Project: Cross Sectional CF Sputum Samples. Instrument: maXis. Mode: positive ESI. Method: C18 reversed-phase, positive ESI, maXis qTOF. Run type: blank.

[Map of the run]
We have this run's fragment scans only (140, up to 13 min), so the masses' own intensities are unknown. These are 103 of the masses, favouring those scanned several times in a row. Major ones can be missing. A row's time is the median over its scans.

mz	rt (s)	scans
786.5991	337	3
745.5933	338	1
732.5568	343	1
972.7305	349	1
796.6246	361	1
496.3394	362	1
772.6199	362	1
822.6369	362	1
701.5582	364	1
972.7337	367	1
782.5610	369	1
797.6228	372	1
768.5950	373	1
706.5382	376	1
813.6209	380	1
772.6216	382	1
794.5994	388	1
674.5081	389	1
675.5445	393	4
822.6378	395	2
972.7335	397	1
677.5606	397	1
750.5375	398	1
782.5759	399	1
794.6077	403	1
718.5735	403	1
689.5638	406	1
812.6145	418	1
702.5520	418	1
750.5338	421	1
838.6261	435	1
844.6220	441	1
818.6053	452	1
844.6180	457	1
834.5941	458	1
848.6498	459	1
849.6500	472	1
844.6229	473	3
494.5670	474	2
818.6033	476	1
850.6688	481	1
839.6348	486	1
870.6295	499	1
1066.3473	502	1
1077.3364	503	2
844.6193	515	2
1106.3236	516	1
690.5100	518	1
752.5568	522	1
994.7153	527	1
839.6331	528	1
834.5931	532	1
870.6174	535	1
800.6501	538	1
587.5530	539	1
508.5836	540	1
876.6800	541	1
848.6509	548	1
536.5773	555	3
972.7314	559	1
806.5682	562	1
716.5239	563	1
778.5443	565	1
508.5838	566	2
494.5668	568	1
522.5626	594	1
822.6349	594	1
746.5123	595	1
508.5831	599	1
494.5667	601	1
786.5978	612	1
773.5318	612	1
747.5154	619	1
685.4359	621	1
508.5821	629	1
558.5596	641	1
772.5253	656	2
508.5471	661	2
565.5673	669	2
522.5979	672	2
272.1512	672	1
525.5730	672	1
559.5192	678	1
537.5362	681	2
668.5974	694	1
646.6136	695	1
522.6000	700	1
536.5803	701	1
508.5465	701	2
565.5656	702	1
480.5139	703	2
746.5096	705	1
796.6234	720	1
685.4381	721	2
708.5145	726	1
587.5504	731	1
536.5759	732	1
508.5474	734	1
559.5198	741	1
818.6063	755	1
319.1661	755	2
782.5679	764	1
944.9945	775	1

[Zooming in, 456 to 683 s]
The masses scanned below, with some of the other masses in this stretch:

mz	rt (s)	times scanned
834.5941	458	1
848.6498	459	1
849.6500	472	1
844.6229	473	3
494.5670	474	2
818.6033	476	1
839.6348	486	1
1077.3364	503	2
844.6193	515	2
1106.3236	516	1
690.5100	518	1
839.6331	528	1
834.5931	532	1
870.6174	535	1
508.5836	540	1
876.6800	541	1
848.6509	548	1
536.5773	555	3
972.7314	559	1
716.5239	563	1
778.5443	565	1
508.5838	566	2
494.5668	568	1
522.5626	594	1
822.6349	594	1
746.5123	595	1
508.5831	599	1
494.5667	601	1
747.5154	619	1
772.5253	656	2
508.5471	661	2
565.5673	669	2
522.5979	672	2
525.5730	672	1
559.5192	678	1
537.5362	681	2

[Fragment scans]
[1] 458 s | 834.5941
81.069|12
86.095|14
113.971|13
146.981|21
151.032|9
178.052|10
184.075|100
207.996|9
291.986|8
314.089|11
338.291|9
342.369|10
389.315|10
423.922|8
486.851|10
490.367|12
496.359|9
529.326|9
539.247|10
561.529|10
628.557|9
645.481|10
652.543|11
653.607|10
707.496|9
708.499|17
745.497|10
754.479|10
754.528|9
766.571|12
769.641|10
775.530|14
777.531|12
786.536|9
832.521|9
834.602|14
Low-mass fragments fit 86.095 C5H12N+, 81.069 C6H9+. No formula scored well. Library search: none.

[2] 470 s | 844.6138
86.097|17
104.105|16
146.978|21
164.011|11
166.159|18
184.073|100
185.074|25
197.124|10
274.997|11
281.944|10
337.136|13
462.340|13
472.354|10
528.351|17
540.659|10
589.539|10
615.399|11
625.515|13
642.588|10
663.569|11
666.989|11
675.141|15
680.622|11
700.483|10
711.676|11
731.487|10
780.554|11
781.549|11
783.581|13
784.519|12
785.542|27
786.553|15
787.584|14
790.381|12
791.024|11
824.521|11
Losses from the precursor: C3H9N to 785.542. Low-mass fragments fit 166.159 C11H20N+, 86.097 C5H12N+. No formula scored well. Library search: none.

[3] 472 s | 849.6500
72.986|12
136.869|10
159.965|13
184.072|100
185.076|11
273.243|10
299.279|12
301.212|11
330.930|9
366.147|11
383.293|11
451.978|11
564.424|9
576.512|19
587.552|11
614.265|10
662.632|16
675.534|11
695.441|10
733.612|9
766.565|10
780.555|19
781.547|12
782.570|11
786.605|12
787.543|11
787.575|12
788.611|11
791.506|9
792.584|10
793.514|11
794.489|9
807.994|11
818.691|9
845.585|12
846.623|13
Peaks explained: 787.575 C46H80N2O6P+, 301.212 C15H29N2O4+, 273.243 C16H33O3+. Tentatively the lipid SM 44:6;O3 (C49H89N2O7P, [M+H]+). Confidence 0.57.

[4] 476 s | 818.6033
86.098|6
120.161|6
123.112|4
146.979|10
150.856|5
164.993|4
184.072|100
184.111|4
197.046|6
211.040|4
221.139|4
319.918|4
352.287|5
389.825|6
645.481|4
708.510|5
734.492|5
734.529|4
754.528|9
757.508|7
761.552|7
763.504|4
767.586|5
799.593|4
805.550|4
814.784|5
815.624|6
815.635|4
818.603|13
Fragment formulas: 761.552 C45H78O7P+, 352.287 C21H38NO3+, 211.040 C13H7O3+. Composition C48H85NO7P+; not identified further. Confidence 0.96.

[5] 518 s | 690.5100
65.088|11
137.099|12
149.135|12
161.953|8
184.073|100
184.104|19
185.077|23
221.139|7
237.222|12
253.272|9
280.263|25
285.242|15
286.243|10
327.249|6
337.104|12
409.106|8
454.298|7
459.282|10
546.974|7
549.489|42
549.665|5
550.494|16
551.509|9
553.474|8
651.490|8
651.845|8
Losses from the precursor: C2H8NO4P to 549.489. Peaks explained: 553.474 C34H66O3P+, 549.489 C35H65O4+, 337.104 C13H22O8P+, 285.242 C17H33O3+, 280.263 C18H34NO+, 237.222 C16H29O+. Best ion formula, uncertain: C37H73NO8P+. Confidence 0.81. Class: Glycerophospholipids.

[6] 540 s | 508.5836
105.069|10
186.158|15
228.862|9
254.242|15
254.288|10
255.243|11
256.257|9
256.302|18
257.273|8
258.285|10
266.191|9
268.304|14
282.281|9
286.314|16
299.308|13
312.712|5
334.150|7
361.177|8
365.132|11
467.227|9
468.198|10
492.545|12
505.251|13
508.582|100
Best ion formula, uncertain: C35H74N+. This scan alone may not settle the call. Much of the strong signal is not assigned to this ion.

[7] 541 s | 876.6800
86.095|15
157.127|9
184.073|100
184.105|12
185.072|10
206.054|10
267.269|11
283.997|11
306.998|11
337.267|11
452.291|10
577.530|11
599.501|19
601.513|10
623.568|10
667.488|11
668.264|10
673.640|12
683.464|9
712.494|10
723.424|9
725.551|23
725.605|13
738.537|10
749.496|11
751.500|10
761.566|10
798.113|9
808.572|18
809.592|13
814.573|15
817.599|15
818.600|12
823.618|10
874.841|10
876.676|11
Level 3: PC O-44:6 | C52H94NO7P | [M+H]+.

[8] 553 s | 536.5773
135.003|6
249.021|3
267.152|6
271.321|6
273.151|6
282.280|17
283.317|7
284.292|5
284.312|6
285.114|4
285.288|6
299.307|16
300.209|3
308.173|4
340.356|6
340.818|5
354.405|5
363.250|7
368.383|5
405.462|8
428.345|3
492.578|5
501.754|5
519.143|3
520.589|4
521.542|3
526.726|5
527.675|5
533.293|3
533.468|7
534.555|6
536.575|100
Best ion formula, uncertain: C36H74NO+.

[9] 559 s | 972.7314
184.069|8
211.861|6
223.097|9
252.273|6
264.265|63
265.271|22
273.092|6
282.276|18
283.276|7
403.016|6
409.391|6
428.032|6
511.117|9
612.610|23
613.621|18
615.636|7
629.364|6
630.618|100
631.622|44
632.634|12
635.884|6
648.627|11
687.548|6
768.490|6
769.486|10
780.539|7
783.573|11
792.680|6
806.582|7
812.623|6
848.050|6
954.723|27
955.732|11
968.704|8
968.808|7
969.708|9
Fragment formulas: 954.723 C54H100NO12+, 630.618 C42H80NO2+. Ion C54H102NO13+, likely [M+H]+ of C54H101NO13; structure open. Confidence 0.94. Class: Sphingolipids.

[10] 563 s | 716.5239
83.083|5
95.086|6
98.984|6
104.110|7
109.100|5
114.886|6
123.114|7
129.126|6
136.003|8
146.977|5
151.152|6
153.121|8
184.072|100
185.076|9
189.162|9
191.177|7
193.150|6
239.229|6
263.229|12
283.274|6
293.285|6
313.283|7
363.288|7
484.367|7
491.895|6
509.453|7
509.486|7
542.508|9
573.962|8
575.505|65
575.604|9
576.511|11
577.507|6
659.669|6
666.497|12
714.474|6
Composition C39H75NO8P+; not identified further. Confidence 0.99.

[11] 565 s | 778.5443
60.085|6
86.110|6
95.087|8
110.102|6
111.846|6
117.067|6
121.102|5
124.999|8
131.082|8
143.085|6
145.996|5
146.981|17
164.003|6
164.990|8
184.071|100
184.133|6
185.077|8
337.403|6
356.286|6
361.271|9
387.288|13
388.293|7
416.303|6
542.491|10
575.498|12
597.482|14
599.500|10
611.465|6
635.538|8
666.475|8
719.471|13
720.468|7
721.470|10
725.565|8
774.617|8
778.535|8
Losses from the precursor: C3H9N to 719.471. Low-mass fragments fit 121.102 C9H13+. No formula scored well. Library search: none.

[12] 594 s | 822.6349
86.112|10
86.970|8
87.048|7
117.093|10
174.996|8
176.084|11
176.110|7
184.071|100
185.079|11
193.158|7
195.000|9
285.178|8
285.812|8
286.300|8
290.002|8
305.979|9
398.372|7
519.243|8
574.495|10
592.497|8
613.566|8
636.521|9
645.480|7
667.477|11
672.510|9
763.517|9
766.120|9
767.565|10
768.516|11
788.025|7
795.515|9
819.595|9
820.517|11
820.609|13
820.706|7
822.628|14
Best ion formula, uncertain: C48H89NO7P+.

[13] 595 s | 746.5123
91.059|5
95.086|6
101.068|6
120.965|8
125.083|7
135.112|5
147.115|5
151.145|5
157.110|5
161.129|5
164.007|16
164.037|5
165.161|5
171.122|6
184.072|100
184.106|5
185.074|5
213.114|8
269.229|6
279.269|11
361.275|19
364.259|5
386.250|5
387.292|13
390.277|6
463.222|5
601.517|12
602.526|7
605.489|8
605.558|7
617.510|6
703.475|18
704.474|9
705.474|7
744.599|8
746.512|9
Best ion formula, uncertain: C43H73NO7P+. Confidence 0.74.

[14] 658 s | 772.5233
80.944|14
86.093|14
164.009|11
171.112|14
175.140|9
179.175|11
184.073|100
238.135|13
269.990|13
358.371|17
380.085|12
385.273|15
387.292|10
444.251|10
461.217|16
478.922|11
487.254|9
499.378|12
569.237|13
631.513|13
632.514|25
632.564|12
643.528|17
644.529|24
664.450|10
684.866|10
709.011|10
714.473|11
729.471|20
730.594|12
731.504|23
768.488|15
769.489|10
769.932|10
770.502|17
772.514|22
Best ion formula, uncertain: C45H75NO7P+.

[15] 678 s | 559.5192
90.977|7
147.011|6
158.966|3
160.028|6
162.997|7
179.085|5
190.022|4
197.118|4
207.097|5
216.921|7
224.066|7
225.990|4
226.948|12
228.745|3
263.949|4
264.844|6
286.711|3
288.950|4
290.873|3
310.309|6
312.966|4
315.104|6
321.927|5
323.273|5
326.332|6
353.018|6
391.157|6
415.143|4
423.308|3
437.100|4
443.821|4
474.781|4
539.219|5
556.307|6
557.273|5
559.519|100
Best ion formula, uncertain: C34H68N2NaO2+. This ion alone may not settle the call.

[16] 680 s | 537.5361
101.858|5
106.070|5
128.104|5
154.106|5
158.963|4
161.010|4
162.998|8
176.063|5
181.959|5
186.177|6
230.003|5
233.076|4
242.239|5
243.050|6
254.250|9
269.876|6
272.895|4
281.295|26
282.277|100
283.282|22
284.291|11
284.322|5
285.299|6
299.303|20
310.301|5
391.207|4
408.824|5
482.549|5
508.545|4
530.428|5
Assigned product ions: 282.277 C18H36NO+, 281.295 C18H37N2+. Best ion formula, uncertain: C34H69N2O2+. Confidence 0.59.
Ranked candidates for C34H68N2O2 [M+H]+: 0.29 N-[2-(hexadecanoylamino)ethyl]hexadecanamide, CCCCCCCCCCCCCCCC(=O)NCCNC(=O)CCCCCCCCCCCCCCC; 0.71 something else

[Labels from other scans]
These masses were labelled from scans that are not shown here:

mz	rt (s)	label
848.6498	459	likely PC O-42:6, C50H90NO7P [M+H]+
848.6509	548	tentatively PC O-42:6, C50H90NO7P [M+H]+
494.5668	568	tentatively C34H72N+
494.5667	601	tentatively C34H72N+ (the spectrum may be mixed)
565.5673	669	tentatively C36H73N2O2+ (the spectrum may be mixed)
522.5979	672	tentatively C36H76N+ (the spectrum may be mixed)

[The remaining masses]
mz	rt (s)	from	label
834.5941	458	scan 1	no label
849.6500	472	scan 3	tentatively SM 44:6;O3, C49H89N2O7P [M+H]+
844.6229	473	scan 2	no label
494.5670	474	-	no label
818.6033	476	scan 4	C48H85NO7P+
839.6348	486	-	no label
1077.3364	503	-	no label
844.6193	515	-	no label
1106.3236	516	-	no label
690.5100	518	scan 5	tentatively C37H73NO8P+
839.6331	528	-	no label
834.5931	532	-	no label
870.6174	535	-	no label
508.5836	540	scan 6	tentatively C35H74N+ (the spectrum may be mixed)
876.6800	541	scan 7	PC O-44:6, C52H94NO7P [M+H]+
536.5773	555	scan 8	tentatively C36H74NO+
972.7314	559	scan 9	probably C54H101NO13 [M+H]+
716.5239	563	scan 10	C39H75NO8P+
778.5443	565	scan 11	no label
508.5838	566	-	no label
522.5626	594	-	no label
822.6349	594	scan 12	tentatively C48H89NO7P+
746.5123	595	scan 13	tentatively C43H73NO7P+
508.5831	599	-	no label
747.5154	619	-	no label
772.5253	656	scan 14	tentatively C45H75NO7P+
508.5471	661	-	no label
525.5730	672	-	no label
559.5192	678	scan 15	tentatively C34H68N2NaO2+
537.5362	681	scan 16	tentatively C34H69N2O2+